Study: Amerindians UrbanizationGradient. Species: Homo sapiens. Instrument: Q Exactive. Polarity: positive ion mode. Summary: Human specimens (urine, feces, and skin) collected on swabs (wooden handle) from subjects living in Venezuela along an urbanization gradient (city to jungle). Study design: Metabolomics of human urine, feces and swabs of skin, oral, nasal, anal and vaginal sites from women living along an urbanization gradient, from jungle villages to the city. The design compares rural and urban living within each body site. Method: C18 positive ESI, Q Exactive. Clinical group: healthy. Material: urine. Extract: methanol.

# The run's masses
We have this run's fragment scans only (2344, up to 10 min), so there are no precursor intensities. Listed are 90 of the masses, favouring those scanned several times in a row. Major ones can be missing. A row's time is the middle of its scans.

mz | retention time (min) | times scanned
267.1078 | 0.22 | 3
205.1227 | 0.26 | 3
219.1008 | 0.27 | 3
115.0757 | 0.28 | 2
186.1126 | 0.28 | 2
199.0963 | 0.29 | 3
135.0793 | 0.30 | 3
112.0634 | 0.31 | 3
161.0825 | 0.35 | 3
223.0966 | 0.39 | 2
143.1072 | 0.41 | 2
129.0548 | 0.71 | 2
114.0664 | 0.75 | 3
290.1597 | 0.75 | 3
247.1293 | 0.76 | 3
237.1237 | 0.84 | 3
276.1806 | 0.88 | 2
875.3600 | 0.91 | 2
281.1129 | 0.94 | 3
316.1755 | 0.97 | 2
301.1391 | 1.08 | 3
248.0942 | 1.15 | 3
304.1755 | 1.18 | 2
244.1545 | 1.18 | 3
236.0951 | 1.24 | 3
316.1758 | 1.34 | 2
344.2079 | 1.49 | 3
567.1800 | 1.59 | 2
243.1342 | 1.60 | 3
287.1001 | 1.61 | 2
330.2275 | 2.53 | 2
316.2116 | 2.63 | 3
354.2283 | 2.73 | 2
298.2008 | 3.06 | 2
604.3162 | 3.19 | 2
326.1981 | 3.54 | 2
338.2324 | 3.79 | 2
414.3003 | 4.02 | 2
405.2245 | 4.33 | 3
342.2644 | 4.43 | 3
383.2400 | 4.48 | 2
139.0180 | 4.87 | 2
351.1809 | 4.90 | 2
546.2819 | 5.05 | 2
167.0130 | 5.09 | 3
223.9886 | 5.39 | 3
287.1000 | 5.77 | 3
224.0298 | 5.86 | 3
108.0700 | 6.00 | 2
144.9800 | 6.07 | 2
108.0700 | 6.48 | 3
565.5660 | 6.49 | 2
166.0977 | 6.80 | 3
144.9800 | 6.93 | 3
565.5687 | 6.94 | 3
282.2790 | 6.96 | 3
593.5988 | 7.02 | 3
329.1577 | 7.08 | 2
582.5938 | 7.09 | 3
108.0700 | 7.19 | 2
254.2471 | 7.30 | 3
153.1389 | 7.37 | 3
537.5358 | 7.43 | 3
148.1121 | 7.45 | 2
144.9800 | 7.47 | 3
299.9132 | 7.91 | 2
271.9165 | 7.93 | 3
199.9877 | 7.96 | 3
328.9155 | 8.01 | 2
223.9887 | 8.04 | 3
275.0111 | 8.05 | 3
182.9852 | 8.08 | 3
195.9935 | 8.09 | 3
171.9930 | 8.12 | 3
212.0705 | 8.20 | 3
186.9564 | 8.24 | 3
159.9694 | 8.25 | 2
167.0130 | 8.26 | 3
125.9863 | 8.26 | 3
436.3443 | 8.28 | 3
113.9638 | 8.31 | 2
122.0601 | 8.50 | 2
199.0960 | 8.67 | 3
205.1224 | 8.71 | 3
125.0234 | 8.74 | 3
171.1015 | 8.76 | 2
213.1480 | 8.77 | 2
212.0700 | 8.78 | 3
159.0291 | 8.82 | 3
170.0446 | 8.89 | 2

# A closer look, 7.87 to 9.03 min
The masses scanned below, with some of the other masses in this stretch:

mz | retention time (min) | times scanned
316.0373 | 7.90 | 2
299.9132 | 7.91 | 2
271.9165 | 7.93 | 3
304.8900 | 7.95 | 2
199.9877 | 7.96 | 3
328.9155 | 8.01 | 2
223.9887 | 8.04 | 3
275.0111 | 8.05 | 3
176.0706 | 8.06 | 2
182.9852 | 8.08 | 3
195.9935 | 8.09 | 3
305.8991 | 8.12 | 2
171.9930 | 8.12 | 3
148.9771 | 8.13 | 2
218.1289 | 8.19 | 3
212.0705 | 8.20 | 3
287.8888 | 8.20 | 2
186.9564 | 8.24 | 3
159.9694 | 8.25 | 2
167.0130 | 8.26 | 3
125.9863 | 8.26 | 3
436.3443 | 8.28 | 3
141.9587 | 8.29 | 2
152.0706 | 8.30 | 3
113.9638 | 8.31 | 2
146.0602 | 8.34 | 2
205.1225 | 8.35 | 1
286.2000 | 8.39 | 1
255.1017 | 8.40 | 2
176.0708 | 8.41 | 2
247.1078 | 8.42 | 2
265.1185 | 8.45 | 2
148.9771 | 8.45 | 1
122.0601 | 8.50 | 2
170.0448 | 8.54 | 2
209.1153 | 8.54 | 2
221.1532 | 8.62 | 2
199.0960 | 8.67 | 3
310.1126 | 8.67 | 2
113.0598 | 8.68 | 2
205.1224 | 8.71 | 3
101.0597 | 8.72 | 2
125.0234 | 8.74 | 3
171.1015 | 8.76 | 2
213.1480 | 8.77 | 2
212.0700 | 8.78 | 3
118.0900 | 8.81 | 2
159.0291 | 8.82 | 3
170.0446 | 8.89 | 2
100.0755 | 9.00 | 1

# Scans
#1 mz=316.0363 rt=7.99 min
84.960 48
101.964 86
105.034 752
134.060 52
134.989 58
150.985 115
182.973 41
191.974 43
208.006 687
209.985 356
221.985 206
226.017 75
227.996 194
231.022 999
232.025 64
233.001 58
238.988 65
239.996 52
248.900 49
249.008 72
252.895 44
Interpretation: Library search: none. Ranked ion formulas (unconfirmed): C12H11N3NaO4S+, score 0.11.

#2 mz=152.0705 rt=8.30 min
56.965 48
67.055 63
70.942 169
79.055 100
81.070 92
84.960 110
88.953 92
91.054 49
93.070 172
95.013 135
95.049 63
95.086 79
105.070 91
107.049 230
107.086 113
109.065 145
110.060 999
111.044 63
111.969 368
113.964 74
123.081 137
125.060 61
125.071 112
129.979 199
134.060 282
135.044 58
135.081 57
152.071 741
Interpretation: Ion formula C8H10NO2+; adduct and structure open.
Fragment ions:
67.055 = C5H7+ loss of C3H3NO2
79.055 = C6H7+ loss of C2H3NO2
81.070 = C6H9+ loss of C2HNO2
91.054 = C7H7+ loss of CH3NO2
93.070 = C7H9+ loss of CHNO2
95.013 = C5H3O2+ loss of C3H7N
95.049 = C6H7O+ loss of C2H3NO
107.049 = C7H7O+ loss of CH3NO
109.065 = C7H9O+ loss of HNCO
110.060 = C6H8NO+ loss of C2H2O
111.044 = C6H7O2+ loss of C2H3N
125.060 = C7H9O2+ loss of HCN
134.060 = C8H8NO+ loss of H2O
135.044 = C8H7O2+ loss of NH3
152.071 = C8H10NO2+ (precursor)
Structure candidates for C8H9NO2 [M+H]+, most likely first:
Acetaminophen, CC(=O)Nc1ccc(O)cc1 (0.26)
none of these (0.74)

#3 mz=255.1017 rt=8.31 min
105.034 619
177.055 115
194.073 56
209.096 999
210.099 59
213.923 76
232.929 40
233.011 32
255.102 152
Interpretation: C16H14O3, seen as [M+H]+. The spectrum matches Ketoprofen, CC(C(=O)O)c1cccc(C(=O)c2ccccc2)c1 (MSI level 2). Regioisomers cannot be ruled out by MS2.
Fragment ions:
105.034 = C7H5O+ benzoyl
177.055 = C10H9O3+ (piece *C(=O)c1cccc(C(C)C(=O)O)c1)
209.096 = C15H13O+ loss of CH2O2
255.102 = C16H15O3+ (precursor)

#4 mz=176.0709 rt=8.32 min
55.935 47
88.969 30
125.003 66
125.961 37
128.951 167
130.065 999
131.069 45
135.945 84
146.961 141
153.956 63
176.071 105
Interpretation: [M+H]+ of C10H9NO2: Indole-3-acetic acid, O=C(O)Cc1c[nH]c2ccccc12. Class: Indoles and derivatives.
Fragment ions:
130.065 = C9H8N+ indolylmethyl (quinolinium)
176.071 = C10H10NO2+ (precursor)
Structure candidates for C10H9NO2 [M+H]+, most likely first:
Indole-3-acetic acid, O=C(O)Cc1c[nH]c2ccccc12 (0.90)
none of these (0.10)

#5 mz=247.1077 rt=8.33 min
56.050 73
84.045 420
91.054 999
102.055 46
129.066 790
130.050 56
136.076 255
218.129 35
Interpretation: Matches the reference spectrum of Antineoplaston A10. Formula C13H14N2O3, ion [M+H]+, structure O=C1CCC(NC(=O)Cc2ccccc2)C(=O)N1. Class: Organic acids and derivatives / Carboxylic acids and derivatives.
Fragment ions:
56.050 = C3H6N+
84.045 = C4H6NO+
91.054 = C7H7+ benzyl/tropylium
129.066 = C5H9N2O2+ (piece *NC1CCC(=O)NC1=O)
136.076 = C8H10NO+ (piece *NC(=O)Cc1ccccc1)

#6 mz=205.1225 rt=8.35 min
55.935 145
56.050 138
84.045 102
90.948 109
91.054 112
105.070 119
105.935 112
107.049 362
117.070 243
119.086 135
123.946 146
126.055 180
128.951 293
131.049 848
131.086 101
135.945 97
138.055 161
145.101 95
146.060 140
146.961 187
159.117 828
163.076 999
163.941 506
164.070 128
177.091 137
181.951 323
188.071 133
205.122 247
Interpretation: Ion formula C13H17O2+; adduct and structure open.
Fragment ions:
91.054 = C7H7+
105.070 = C8H9+
107.049 = C7H7O+ loss of C6H10O
117.070 = C9H9+ loss of C4H8O2
119.086 = C9H11+ loss of C4H6O2
131.049 = C9H7O+ loss of C4H10O
131.086 = C10H11+ loss of C3H6O2
145.101 = C11H13+ loss of C2H4O2
159.117 = C12H15+ loss of CH2O2
163.076 = C10H11O2+ loss of C3H6
177.091 = C11H13O2+ loss of C2H4
205.122 = C13H17O2+ (precursor)

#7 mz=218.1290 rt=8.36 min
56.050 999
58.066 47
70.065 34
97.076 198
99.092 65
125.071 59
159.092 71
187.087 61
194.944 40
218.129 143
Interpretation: Noramidopyrine, C12H15N3O, [M+H]+, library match (level 2). SMILES O=c1c(NC)c(C)n(C)n1-c1ccccc1.
Fragment ions:
56.050 = C3H6N+
58.066 = C3H8N+
70.065 = C4H8N+
97.076 = C5H9N2+
159.092 = C10H11N2+ loss of C2H5NO
218.129 = C12H16N3O+ (precursor)

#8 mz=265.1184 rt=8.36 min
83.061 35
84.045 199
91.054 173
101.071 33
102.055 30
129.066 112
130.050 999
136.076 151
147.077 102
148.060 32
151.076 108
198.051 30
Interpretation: Level 2: Phenylacetylglutamine | C13H16N2O4 | [M+H]+ | NC(=O)CCC(NC(=O)Cc1ccccc1)C(=O)O. Belongs to Organic acids and derivatives > Carboxylic acids and derivatives.
Fragment ions:
83.061 = C4H7N2+
84.045 = C4H6NO+
91.054 = C7H7+ benzyl/tropylium
101.071 = C4H9N2O+
102.055 = C4H8NO2+
129.066 = C5H9N2O2+
130.050 = C5H8NO3+ (piece *C(CCC(N)=O)C(=O)O)
136.076 = C8H10NO+ (piece *NC(=O)Cc1ccccc1)
147.077 = C5H11N2O3+ (piece *NC(CCC(N)=O)C(=O)O)

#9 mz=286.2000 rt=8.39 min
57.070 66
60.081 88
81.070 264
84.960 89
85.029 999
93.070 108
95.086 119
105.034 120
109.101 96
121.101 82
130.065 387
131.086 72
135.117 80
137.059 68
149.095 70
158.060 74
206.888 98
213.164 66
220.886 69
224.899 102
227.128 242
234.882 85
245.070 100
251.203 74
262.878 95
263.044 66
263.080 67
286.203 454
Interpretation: Lipid: CAR 8:1 (C15H27NO4, [M+H]+).
Fragment ions:
57.070 = C4H9+
60.081 = C3H10N+
81.070 = C6H9+
85.029 = C4H5O2+
93.070 = C7H9+
95.086 = C7H11+
105.034 = C7H5O+
109.101 = C8H13+
121.101 = C9H13+
130.065 = C9H8N+
131.086 = C10H11+
135.117 = C10H15+
137.059 = C8H9O2+
227.128 = C12H19O4+ loss of C3H9N
286.203 = C15H28NO4+ (precursor)

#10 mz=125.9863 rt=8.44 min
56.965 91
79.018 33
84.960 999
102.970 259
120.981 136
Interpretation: Reads as calcium adduct ion (CaC3H4NO2+).

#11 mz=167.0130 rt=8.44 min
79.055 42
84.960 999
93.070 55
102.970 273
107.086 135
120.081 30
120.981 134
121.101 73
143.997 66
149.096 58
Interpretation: Reads as inorganic or metal-containing ion.

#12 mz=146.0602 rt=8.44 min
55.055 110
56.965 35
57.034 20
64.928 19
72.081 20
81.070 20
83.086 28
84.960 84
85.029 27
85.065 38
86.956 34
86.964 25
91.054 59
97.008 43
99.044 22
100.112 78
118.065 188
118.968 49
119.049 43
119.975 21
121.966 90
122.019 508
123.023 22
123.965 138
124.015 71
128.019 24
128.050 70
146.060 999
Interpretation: Tentative composition C9H8NO+.

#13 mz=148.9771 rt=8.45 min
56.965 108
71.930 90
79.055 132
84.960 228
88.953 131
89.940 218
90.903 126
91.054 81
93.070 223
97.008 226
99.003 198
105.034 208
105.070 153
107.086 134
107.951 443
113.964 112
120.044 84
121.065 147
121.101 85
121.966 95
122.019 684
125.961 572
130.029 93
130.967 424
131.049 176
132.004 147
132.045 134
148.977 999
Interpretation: Reads as iron adduct ion (FeC2H7NO3+).

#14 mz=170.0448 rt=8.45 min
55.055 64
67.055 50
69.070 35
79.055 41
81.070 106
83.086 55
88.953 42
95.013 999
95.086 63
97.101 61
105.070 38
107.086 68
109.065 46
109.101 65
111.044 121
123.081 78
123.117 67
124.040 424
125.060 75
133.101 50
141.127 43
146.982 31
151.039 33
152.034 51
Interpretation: Tentatively N-(2-furoyl)glycine, O=C(O)CNC(=O)c1ccco1 (C7H7NO4, [M+H]+).
Fragment ions:
55.055 = C4H7+
67.055 = C5H7+
79.055 = C6H7+ loss of CHNO4
95.013 = C5H3O2+ loss of C2H5NO2
111.044 = C6H7O2+ loss of CHNO2
124.040 = C6H6NO2+ loss of CH2O2
152.034 = C7H6NO3+ loss of H2O
Structure candidates for C7H7NO4 [M+H]+, most likely first:
N-(2-furoyl)glycine, O=C(O)CNC(=O)c1ccco1 (0.50)
none of these (0.50)

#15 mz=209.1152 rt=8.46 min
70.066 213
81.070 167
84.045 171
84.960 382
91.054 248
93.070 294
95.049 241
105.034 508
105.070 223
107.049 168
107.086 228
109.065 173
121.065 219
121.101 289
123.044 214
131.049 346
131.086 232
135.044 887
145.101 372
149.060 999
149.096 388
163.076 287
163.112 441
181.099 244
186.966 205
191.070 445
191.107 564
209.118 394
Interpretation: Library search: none. Formula: undetermined. Low-mass fragments fit 81.070 C6H9+, 70.066 C4H8N+. Often a marker: 70.066 (proline immonium); isomers are possible.

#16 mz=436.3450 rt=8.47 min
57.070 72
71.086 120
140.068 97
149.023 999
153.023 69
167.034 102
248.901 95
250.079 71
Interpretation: C26H46NO4+; most likely C26H42O4 as [M+NH4]+. No structure assigned. Class: Benzene and substituted derivatives.
Fragment ions:
57.070 = C4H9+
71.086 = C5H11+
149.023 = C8H5O3+
167.034 = C8H7O4+
Structure candidates for C26H42O4 [M+NH4]+, most likely first:
Dinonyl phthalate, CCCCCCCCCOC(=O)c1ccccc1C(=O)OCCCCCCCCC (0.11)
Octyl decyl phthalate, CCCCCCCCCCOC(=O)c1ccccc1C(=O)OCCCCCCCC (0.05)
1-O-heptyl 2-O-undecyl benzene-1,2-dicarboxylate, CCCCCCCCCCCOC(=O)c1ccccc1C(=O)OCCCCCCC (0.04)
bis(2-ethylheptyl) benzene-1,2-dicarboxylate, CCCCCC(CC)COC(=O)c1ccccc1C(=O)OCC(CC)CCCCC (0.03)
none of these (0.77)

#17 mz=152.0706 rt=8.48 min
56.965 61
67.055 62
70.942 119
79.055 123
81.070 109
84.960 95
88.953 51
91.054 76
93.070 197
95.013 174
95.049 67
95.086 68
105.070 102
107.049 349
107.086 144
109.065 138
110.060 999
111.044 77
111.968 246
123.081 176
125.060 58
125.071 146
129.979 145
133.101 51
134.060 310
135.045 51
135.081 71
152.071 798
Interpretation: C8H10NO2+; most likely C8H9NO2 as [M+H]+. No structure assigned.
Fragment ions:
67.055 = C5H7+ loss of C3H3NO2
79.055 = C6H7+ loss of C2H3NO2
81.070 = C6H9+ loss of C2HNO2
91.054 = C7H7+ loss of CH3NO2
93.070 = C7H9+ loss of CHNO2
95.013 = C5H3O2+ loss of C3H7N
95.049 = C6H7O+ loss of C2H3NO
107.049 = C7H7O+ loss of CH3NO
109.065 = C7H9O+ loss of HNCO
110.060 = C6H8NO+ loss of C2H2O
111.044 = C6H7O2+ loss of C2H3N
125.060 = C7H9O2+ loss of HCN
134.060 = C8H8NO+ loss of H2O
135.045 = C8H7O2+ loss of NH3
152.071 = C8H10NO2+ (precursor)
Structure candidates for C8H9NO2 [M+H]+, most likely first:
Acetaminophen, CC(=O)Nc1ccc(O)cc1 (0.12)
1,2,3,6-Tetrahydrophthalimide, O=C1NC(=O)C2CC=CCC12 (0.11)
2-Acetamidophenol, CC(=O)Nc1ccccc1O (0.05)
none of these (0.72)

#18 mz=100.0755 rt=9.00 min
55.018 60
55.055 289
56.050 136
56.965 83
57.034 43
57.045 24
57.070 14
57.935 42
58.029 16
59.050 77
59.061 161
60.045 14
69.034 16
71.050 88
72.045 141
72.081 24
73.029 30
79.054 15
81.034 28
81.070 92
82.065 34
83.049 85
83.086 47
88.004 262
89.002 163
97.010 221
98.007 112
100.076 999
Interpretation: Tentative composition C5H10NO+.

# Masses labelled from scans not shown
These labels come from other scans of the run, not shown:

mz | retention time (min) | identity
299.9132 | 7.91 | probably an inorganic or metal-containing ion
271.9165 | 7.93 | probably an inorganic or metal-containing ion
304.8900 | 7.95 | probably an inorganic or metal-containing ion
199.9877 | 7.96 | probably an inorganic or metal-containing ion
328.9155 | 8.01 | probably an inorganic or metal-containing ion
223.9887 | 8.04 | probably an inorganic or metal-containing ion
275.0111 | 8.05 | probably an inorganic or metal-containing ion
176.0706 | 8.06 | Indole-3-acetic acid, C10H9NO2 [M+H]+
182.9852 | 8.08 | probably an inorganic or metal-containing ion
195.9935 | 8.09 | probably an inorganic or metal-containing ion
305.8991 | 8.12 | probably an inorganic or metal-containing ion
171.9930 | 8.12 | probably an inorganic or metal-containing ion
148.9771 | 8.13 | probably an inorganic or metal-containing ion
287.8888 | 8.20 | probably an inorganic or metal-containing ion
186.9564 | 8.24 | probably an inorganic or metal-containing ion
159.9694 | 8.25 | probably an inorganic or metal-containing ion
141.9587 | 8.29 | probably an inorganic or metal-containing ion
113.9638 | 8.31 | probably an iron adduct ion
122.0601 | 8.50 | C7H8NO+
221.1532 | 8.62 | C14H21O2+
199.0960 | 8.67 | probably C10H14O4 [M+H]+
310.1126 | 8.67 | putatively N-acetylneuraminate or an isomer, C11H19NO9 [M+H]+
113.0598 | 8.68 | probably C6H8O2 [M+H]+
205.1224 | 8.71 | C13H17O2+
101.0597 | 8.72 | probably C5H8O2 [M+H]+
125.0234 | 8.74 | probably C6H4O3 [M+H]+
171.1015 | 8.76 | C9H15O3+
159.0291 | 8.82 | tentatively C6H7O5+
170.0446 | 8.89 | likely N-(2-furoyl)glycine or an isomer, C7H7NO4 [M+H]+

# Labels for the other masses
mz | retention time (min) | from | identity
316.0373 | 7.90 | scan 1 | unassigned
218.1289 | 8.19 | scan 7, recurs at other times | putatively Noramidopyrine, C12H15N3O [M+H]+ (perhaps background, or a peak's tail)
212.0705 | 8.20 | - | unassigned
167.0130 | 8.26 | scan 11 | probably an inorganic or metal-containing ion
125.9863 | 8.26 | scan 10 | probably a calcium adduct ion
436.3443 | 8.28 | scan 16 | probably C26H42O4 [M+NH4]+
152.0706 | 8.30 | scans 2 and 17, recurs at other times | probably C8H9NO2 [M+H]+ (perhaps background, or a peak's tail)
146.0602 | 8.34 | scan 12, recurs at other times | tentatively C9H8NO+ (perhaps background, or a peak's tail)
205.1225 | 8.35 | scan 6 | C13H17O2+
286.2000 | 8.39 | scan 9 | CAR 8:1, C15H27NO4 [M+H]+
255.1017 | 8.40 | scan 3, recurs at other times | putatively Ketoprofen, C16H14O3 [M+H]+ (perhaps background, or a peak's tail)
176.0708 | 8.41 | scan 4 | Indole-3-acetic acid, C10H9NO2 [M+H]+
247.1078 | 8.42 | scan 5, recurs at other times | putatively Antineoplaston A10, C13H14N2O3 [M+H]+ (perhaps background, or a peak's tail)
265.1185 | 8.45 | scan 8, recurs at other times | putatively Phenylacetylglutamine, C13H16N2O4 [M+H]+ (perhaps background, or a peak's tail)
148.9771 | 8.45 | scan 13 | probably an iron adduct ion
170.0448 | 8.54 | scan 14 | tentatively N-(2-furoyl)glycine, C7H7NO4 [M+H]+
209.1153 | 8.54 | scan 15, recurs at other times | unassigned (perhaps background, or a peak's tail)
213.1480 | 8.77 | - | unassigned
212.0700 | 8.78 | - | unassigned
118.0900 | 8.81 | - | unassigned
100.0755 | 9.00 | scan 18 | tentatively C5H10NO+